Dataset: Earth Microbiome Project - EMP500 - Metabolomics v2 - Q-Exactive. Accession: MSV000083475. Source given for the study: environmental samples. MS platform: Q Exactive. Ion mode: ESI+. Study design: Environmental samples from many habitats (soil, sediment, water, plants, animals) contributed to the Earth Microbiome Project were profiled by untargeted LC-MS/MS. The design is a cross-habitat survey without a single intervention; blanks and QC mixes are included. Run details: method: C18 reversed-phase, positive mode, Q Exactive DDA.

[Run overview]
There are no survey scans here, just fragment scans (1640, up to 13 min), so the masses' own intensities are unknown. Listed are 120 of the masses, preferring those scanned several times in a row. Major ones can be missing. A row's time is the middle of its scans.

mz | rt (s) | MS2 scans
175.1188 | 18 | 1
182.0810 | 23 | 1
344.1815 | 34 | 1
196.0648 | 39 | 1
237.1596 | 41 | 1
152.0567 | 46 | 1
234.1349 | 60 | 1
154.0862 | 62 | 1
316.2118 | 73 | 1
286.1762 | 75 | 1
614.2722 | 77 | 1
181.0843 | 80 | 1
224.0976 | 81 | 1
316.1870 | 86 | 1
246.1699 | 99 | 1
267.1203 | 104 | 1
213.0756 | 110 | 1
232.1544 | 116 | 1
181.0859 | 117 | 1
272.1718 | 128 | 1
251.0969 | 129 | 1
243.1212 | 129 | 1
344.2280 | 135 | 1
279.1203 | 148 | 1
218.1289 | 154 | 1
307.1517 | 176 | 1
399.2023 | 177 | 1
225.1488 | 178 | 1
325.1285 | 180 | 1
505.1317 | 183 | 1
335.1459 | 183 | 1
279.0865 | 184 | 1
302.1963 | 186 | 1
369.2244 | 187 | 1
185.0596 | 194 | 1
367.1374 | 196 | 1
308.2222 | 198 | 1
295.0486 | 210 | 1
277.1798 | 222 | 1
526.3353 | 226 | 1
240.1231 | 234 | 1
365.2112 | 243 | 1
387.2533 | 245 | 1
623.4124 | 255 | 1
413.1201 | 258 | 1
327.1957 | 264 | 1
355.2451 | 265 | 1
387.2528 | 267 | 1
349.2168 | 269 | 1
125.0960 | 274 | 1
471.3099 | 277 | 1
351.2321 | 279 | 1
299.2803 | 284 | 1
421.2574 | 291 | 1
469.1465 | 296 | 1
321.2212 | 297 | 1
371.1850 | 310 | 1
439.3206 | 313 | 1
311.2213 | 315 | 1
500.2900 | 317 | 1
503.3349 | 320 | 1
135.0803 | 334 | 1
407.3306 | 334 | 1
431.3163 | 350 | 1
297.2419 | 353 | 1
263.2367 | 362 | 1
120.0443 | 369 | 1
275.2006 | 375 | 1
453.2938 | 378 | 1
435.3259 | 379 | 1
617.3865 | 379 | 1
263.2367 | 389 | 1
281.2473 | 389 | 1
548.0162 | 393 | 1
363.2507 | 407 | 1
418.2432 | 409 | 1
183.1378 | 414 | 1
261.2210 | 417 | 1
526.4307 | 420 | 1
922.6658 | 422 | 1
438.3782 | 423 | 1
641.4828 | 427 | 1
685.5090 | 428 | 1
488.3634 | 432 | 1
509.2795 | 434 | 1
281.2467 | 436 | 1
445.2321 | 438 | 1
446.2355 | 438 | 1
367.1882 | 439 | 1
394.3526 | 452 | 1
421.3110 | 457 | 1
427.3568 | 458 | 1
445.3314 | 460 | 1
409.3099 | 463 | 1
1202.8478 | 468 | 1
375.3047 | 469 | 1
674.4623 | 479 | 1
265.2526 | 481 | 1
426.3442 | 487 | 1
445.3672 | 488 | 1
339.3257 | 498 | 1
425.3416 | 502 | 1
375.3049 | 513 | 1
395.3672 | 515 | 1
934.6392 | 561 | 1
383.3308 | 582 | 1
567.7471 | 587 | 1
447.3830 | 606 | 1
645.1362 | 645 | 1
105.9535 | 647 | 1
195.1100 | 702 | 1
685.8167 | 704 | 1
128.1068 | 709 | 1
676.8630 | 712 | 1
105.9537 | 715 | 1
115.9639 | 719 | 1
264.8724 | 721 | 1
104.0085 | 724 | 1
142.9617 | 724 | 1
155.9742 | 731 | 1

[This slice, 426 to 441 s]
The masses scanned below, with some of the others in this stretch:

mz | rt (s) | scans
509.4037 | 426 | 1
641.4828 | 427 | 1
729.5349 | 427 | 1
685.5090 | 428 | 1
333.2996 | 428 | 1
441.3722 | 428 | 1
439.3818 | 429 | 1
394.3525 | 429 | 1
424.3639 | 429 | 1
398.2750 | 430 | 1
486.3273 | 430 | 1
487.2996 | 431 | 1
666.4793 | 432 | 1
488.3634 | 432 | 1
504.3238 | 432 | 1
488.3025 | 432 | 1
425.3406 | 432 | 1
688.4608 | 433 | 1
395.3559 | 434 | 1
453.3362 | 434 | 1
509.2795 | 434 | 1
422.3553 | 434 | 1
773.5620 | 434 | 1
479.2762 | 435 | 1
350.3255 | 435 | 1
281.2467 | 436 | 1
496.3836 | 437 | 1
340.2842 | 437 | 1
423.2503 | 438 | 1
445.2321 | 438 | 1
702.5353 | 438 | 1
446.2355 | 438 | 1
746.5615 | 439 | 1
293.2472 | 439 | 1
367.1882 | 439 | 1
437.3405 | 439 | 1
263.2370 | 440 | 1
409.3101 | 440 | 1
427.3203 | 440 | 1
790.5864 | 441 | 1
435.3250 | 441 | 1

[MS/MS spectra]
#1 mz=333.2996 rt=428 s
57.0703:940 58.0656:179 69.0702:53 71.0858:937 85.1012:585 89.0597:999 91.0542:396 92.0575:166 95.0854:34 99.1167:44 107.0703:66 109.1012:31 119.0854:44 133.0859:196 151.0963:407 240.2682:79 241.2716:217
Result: [M+H]+ of C19H40O4; a weak lead is 2-[2-(2-tridecoxyethoxy)ethoxy]ethanol, CCCCCCCCCCCCCOCCOCCOCCO or something close to it. Likely class: Organooxygen compounds.
Peaks:
151.0963: C6H15O4+
119.0854: C9H11+
107.0703: C4H11O3+
99.1167: C7H15+
91.0542: C7H7+
85.1012: C6H13+
71.0858: C5H11+
69.0702: C5H9+
57.0703: C4H9+

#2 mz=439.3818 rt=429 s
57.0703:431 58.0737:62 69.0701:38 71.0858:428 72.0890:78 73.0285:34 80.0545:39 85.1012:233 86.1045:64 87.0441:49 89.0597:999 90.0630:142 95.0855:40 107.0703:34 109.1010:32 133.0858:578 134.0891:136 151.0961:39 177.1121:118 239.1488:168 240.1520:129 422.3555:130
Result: Likely formula C23H48O6 ([M+NH4]+, ion C23H52NO6+). Likely class: Organooxygen compounds. The selected precursor is its M+1 isotope peak.

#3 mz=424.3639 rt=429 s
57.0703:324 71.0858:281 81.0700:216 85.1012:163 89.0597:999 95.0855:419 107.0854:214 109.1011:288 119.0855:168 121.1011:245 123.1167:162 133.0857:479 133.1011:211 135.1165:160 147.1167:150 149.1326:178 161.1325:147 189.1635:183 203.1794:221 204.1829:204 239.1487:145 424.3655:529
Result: Fragments with one fitting formula: 161.1325 C12H17+, 149.1326 C11H17+, 147.1167 C11H15+, 135.1165 C10H15+, 133.1011 C10H13+, 133.0857 C6H13O3+, 123.1167 C9H15+, 119.0855 C9H11+, 109.1011 C8H13+, 107.0854 C8H11+, 95.0855 C7H11+, 89.0597 C4H9O2+, 85.1012 C6H13+, 81.0700 C6H9+, 71.0858 C5H11+, 57.0703 C4H9+. Possible markers: 133.0857 (polyethylene glycol unit), 89.0597 (polyethylene glycol unit).

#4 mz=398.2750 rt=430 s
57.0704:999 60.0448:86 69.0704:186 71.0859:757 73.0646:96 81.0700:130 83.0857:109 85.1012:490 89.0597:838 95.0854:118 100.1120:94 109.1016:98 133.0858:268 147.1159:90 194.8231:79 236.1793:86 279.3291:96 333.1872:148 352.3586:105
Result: Fragments with one fitting formula: 133.0858 C6H13O3+, 109.1016 C8H13+, 100.1120 C6H14N+, 95.0854 C7H11+, 89.0597 C4H9O2+, 85.1012 C6H13+, 83.0857 C6H11+, 81.0700 C6H9+, 73.0646 C4H9O+, 71.0859 C5H11+, 60.0448 C2H6NO+. Possible markers: 133.0858 (polyethylene glycol unit), 89.0597 (polyethylene glycol unit).

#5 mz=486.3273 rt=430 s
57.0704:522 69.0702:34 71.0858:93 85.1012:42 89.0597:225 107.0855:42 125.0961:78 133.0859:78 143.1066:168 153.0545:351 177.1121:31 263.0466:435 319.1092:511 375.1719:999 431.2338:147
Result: Ion formula probably C22H48NO10+. This spectrum alone may not be enough to confirm it.

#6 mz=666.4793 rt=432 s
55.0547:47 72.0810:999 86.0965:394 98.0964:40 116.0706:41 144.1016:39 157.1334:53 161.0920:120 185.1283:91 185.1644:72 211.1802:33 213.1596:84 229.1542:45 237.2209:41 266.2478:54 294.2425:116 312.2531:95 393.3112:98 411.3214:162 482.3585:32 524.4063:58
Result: Likely formula C35H63N5O7 ([M+H]+, ion C35H64N5O7+).
Peaks:
524.4063: C29H54N3O5+
411.3214: C23H43N2O4+
393.3112: C23H41N2O3+
312.2531: C18H34NO3+
294.2425: C18H32NO2+
266.2478: C17H32NO+
237.2209: C16H29O+
229.1542: C11H21N2O3+
213.1596: C11H21N2O2+
185.1644: C10H21N2O+
185.1283: C9H17N2O2+
161.0920: C6H13N2O3+
157.1334: C8H17N2O+
116.0706: C5H10NO2+
98.0964: C6H12N+
86.0965: C5H12N+
72.0810: C4H10N+
55.0547: C4H7+
Candidates for C35H63N5O7 [M+H]+, with the chance of each:
0.22 CC(C)CCCCC(C)(C)CCCC1CC(=O)NCC(=O)NC(C(C)C)C(=O)NC(CC(C)C)C(=O)NC(C)C(=O)NC(C)C(=O)O1
0.05 Scopularide D, CCCCCCC(C)CC(C)C1CC(=O)NCC(=O)NC(C(C)C)C(=O)NC(CC(C)C)C(=O)NC(C)C(=O)NC(C(C)C)C(=O)O1
0.03 CCCCCCCC(C)CC(C)C1OC(=O)C(C)NC(=O)C(C)NC(=O)C(CC(C)C)NC(=O)C(C(C)C)NC(=O)CNC(=O)C1C (in silico)
0.70 something else

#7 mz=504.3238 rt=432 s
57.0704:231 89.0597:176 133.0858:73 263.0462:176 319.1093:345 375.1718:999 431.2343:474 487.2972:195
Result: [M+NH4]+ of C29H43O4P; best candidate, uncertain: CC(C)(C)c1cc2c(c(C(C)(C)C)c1)OP(=O)(O)Oc1c(cc(C(C)(C)C)cc1C(C)(C)C)C2.
Peaks:
487.2972: C29H44O4P+ loss of NH3
431.2343: C25H36O4P+ loss of C4H11N
375.1718: C21H28O4P+
319.1093: C17H20O4P+
263.0462: C13H12O4P+
57.0704: C4H9+
Candidates for C29H43O4P [M+NH4]+, with the chance of each:
0.61 CC(C)(C)c1cc2c(c(C(C)(C)C)c1)OP(=O)(O)Oc1c(cc(C(C)(C)C)cc1C(C)(C)C)C2
0.39 something else

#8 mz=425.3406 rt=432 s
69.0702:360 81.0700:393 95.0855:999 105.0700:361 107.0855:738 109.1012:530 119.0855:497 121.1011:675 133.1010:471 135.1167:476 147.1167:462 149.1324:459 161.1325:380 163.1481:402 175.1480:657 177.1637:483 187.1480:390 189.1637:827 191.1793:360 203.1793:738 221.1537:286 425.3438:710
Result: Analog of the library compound (CC(=CCCC(C)C1CCC2(C)C3=CCC4C(C)(C)C(=O)CCC4(C)C3CCC12C)C(=O)O); mass difference -30.0106, -CH2O. Formula C29H44O2, [M+H]+. Treat the relationship as a lead only.
Peaks:
425.3438: C29H45O2+ (precursor)
221.1537: C14H21O2+
203.1793: C15H23+
189.1637: C14H21+
187.1480: C14H19+
177.1637: C13H21+
175.1480: C13H19+
163.1481: C12H19+
161.1325: C12H17+
149.1324: C11H17+
147.1167: C11H15+
135.1167: C10H15+
133.1010: C10H13+
119.0855: C9H11+
109.1012: C8H13+
107.0855: C8H11+
105.0700: C8H9+
95.0855: C7H11+
81.0700: C6H9+
69.0702: C5H9+

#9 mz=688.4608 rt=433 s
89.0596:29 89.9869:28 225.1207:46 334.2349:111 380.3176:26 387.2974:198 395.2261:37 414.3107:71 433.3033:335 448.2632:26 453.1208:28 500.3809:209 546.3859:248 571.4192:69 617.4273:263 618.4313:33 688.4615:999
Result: Elutes with scan 6, and the two masses fit one molecule, C35H63N5O7, as [M+H]+ there and [M+Na]+ here. That would make the ion C35H63N5NaO7+.
Peaks:
688.4615: C35H63N5NaO7+ (precursor)
617.4273: C34H57N4O6+
571.4192: C31H56N4NaO4+
433.3033: C23H42N2NaO4+
414.3107: C25H40N3O2+
395.2261: C17H32N4NaO5+
334.2349: C18H33NNaO3+
225.1207: C9H18N2NaO3+

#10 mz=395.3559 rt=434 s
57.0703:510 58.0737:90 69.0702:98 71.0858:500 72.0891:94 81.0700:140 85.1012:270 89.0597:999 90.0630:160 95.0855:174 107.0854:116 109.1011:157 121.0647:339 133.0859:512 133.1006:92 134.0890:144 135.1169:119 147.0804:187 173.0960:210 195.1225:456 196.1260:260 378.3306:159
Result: Likely formula C21H44O5 ([M+NH4]+, ion C21H48NO5+). Likely class: Organooxygen compounds. The selected precursor is its M+1 isotope peak.

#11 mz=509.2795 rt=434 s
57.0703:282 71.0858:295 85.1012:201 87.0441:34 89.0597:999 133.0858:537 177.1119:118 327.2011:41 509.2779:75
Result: Elutes with scan 7, and together they fit one molecule, C29H43O4P, as [M+NH4]+ there and [M+Na]+ here. So this ion is probably C29H43NaO4P+.

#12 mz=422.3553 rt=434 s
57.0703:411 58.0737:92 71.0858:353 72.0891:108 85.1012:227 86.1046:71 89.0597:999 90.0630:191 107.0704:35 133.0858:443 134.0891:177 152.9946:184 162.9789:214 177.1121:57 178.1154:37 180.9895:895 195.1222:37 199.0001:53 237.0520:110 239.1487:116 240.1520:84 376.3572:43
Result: Likely formula C23H48O6 ([M+H]+, ion C23H49O6+). Likely class: Organooxygen compounds. The selected precursor is its M+1 isotope peak.

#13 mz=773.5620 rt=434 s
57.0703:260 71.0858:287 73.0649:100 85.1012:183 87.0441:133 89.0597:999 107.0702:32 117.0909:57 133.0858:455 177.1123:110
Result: Ion formula probably C39H81O14+.
Peaks:
177.1123: C8H17O4+
133.0858: C6H13O3+
117.0909: C6H13O2+
89.0597: C4H9O2+
87.0441: C4H7O2+
85.1012: C6H13+
73.0649: C4H9O+
71.0858: C5H11+
57.0703: C4H9+

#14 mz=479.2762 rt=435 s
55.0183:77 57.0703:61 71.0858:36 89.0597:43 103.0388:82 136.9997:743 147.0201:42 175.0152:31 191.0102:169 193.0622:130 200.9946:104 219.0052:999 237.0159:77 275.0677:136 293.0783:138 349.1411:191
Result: Ion formula probably C28H40NaO5+. This scan alone may not settle the call.
Peaks:
349.1411: C20H22NaO4+
293.0783: C16H14NaO4+
193.0622: C12H10NaO+
103.0388: C4H7O3+
57.0703: C4H9+
55.0183: C3H3O+

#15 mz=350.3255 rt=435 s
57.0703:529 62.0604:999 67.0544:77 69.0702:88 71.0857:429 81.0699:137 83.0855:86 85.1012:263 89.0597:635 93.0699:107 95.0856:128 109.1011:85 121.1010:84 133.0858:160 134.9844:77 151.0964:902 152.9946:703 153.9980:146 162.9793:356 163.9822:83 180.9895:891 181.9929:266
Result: The ion is C19H44NO4+. Likely class: Organooxygen compounds.
Peaks:
151.0964: C6H15O4+
109.1011: C8H13+
95.0856: C7H11+
93.0699: C7H9+
85.1012: C6H13+
83.0855: C6H11+
81.0699: C6H9+
71.0857: C5H11+
69.0702: C5H9+
67.0544: C5H7+
57.0703: C4H9+

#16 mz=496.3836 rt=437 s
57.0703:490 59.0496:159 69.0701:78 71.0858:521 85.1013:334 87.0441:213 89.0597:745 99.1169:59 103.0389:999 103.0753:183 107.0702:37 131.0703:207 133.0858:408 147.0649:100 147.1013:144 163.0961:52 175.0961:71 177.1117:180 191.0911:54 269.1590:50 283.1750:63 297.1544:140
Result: [M+NH4]+ of C25H50O8; a weak lead is CCCCCCCCCCCCCOCCOCCOCCOCCOCCOCC(=O)O or something close to it. Likely class: Carboxylic acids and derivatives.
Peaks:
297.1544: C12H25O8+
283.1750: C12H27O7+
269.1590: C11H25O7+
191.0911: C8H15O5+
177.1117: C8H17O4+
175.0961: C8H15O4+
163.0961: C7H15O4+
147.1013: C7H15O3+
147.0649: C6H11O4+
133.0858: C6H13O3+
131.0703: C6H11O3+
103.0753: C5H11O2+
103.0389: C4H7O3+
99.1169: C7H15+
89.0597: C4H9O2+
87.0441: C4H7O2+
85.1013: C6H13+
71.0858: C5H11+
69.0701: C5H9+
59.0496: C3H7O+
57.0703: C4H9+

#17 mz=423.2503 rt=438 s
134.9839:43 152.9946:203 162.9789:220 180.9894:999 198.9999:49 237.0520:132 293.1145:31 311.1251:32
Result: [M+H]+ of C20H39O7P; best candidate, uncertain: dibutyl 2-dibutoxyphosphorylbutanedioate, CCCCOC(=O)CC(C(=O)OCCCC)P(=O)(OCCCC)OCCCC. Likely class: Organic phosphonic acids and derivatives.
Peaks:
237.0520: C8H14O6P+
198.9999: C4H8O7P+
180.9894: C4H6O6P+
162.9789: C4H4O5P+
152.9946: C3H6O5P+
134.9839: C3H4O4P+
Candidates for C20H39O7P [M+H]+, with the chance of each:
0.63 dibutyl 2-dibutoxyphosphorylbutanedioate, CCCCOC(=O)CC(C(=O)OCCCC)P(=O)(OCCCC)OCCCC
0.37 something else

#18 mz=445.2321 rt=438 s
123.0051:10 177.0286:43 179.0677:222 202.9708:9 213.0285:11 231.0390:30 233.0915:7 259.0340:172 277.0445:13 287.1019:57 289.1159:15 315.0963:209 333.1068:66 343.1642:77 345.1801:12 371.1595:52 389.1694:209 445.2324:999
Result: Appears at about the same time as scan 17, and the two masses fit one molecule, C20H39O7P, as [M+H]+ there and [M+Na]+ here. [M+Na]+ of C20H39O7P; best candidate, uncertain: dibutyl 2-dibutoxyphosphorylbutanedioate, CCCCOC(=O)CC(C(=O)OCCCC)P(=O)(OCCCC)OCCCC. Likely class: Organic phosphonic acids and derivatives.
Peaks:
445.2324: C20H39NaO7P+ (precursor)
389.1694: C16H31NaO7P+ loss of C4H8
371.1595: C16H29NaO6P+ loss of C4H10O
345.1801: C15H31NaO5P+
343.1642: C15H29NaO5P+
333.1068: C12H23NaO7P+
315.0963: C12H21NaO6P+
287.1019: C11H21NaO5P+
277.0445: C8H15NaO7P+
259.0340: C8H13NaO6P+
231.0390: C7H13NaO5P+
213.0285: C7H11NaO4P+
179.0677: C8H12NaO3+
177.0286: C4H11NaO4P+
123.0051: C4H4NaO3+
Candidates for C20H39O7P [M+Na]+, with the chance of each:
0.54 dibutyl 2-dibutoxyphosphorylbutanedioate, CCCCOC(=O)CC(C(=O)OCCCC)P(=O)(OCCCC)OCCCC
0.06 CC(C)COC(=O)CC(C(=O)OCC(C)C)P(=O)(OCC(C)C)OCC(C)C (in silico)
0.40 something else

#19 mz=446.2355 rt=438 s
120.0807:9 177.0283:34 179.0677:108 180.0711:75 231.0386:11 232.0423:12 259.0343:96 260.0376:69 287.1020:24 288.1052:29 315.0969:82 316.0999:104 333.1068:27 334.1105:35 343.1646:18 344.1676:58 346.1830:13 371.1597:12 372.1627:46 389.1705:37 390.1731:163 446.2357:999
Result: The ion is C20H39NaO7P+. The selected precursor is its M+1 isotope peak.

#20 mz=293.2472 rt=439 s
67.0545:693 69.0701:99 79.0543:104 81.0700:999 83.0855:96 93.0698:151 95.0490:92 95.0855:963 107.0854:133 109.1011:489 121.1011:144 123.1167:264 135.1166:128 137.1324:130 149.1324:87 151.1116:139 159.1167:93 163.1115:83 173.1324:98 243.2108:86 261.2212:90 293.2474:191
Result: A weak lead: FA 18:3 methyl ester, C19H32O2, [M+H]+.
Peaks:
293.2474: C19H33O2+ (precursor)
261.2212: C18H29O+ loss of CH4O
243.2108: C18H27+
163.1115: C11H15O+
159.1167: C12H15+
151.1116: C10H15O+
149.1324: C11H17+
137.1324: C10H17+
135.1166: C10H15+
123.1167: C9H15+
109.1011: C8H13+
107.0854: C8H11+
95.0855: C7H11+
95.0490: C6H7O+
93.0698: C7H9+
83.0855: C6H11+
81.0700: C6H9+
79.0543: C6H7+
69.0701: C5H9+
67.0545: C5H7+

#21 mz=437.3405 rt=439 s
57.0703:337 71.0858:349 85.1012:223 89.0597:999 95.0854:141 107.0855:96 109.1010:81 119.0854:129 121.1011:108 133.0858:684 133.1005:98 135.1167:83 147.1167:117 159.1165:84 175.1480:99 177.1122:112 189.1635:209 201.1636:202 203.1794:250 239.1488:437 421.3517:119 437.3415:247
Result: The ion is C30H45O2+. Likely class: Prenol lipids.
Peaks:
437.3415: C30H45O2+ (precursor)
203.1794: C15H23+
201.1636: C15H21+
189.1635: C14H21+
175.1480: C13H19+
159.1165: C12H15+
147.1167: C11H15+
135.1167: C10H15+
133.1005: C10H13+
119.0854: C9H11+
109.1010: C8H13+
107.0855: C8H11+
95.0854: C7H11+
85.1012: C6H13+
71.0858: C5H11+
57.0703: C4H9+

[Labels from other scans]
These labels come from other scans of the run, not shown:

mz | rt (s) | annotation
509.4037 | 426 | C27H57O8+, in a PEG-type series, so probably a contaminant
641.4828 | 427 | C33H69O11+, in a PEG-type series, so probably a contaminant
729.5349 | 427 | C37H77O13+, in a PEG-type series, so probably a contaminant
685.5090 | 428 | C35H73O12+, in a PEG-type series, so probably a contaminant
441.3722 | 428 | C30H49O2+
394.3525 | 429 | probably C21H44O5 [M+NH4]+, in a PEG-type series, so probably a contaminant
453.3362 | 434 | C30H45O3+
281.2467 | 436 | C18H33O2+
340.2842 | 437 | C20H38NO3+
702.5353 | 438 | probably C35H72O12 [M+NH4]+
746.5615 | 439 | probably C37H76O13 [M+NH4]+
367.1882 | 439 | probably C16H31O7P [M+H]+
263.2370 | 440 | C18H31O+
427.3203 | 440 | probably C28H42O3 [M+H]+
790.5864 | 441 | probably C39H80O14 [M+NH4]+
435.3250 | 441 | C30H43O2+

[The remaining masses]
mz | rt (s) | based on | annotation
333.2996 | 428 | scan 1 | tentatively 2-[2-(2-tridecoxyethoxy)ethoxy]ethanol or an isomer, C19H40O4 [M+H]+, usually a lab contaminant
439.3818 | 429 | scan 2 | perhaps an isotope peak of C23H52NO6+
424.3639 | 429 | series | probably an ethoxylated polymer, in a series 44.026 Da apart in neutral mass
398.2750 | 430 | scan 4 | not assigned
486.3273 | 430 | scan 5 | tentatively C22H48NO10+
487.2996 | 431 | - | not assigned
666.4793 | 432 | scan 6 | probably C35H63N5O7 [M+H]+
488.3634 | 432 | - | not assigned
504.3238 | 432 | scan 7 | tentatively CC(C)(C)c1cc2c(c(C(C)(C)C)c1)OP(=O)(O)Oc1c(cc(C(C)(C)C)cc1C(C)(C)C)C2, C29H43O4P [M+NH4]+, usually a lab contaminant
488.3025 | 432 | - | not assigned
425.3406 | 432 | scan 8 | probably C29H44O2 [M+H]+
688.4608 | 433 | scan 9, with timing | probably [M+Na]+ of the molecule that gives 666.4793 (C35H63N5O7)
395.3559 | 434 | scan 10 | perhaps an isotope peak of C21H48NO5+
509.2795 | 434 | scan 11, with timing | probably [M+Na]+ of the molecule that gives 504.3238 (C29H43O4P), usually a lab contaminant
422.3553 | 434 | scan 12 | perhaps an isotope peak of C23H49O6+
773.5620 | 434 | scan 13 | tentatively C39H81O14+, in a PEG-type series, so probably a contaminant
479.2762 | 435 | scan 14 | tentatively C28H40NaO5+
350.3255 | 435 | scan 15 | C19H44NO4+, in a PEG-type series, so probably a contaminant
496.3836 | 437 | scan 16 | tentatively CCCCCCCCCCCCCOCCOCCOCCOCCOCCOCC(=O)O or an isomer, C25H50O8 [M+NH4]+, usually a lab contaminant
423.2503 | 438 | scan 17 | tentatively dibutyl 2-dibutoxyphosphorylbutanedioate, C20H39O7P [M+H]+, usually a lab contaminant
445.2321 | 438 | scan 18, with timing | probably [M+Na]+ of the molecule that gives 423.2503 (tentatively dibutyl 2-dibutoxyphosphorylbutanedioate), usually a lab contaminant
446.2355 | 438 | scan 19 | perhaps an isotope peak of C20H39NaO7P+
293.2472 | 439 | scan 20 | tentatively FA 18:3 methyl ester, C19H32O2 [M+H]+
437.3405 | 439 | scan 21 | C30H45O2+
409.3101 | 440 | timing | probably [M+H-H2O]+ of the molecule that gives 427.3203 (C28H42O3)

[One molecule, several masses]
- At 432 s, 2 masses probably come from one molecule, C35H63N5O7: 666.4793 [M+H]+ and 688.4608 [M+Na]+.
- At 432 s, 2 masses probably come from one molecule, tentatively CC(C)(C)c1cc2c(c(C(C)(C)C)c1)OP(=O)(O)Oc1c(cc(C(C)(C)C)cc1C(C)(C)C)C2 (C29H43O4P), usually a lab contaminant: 504.3238 [M+NH4]+ and 509.2795 [M+Na]+.
- At 438 s, 2 masses probably come from one molecule, tentatively dibutyl 2-dibutoxyphosphorylbutanedioate (C20H39O7P), usually a lab contaminant: 423.2503 [M+H]+ and 445.2321 [M+Na]+.
- At 440 s, 2 masses probably come from one molecule, C28H42O3: 427.3203 [M+H]+ and 409.3101 [M+H-H2O]+.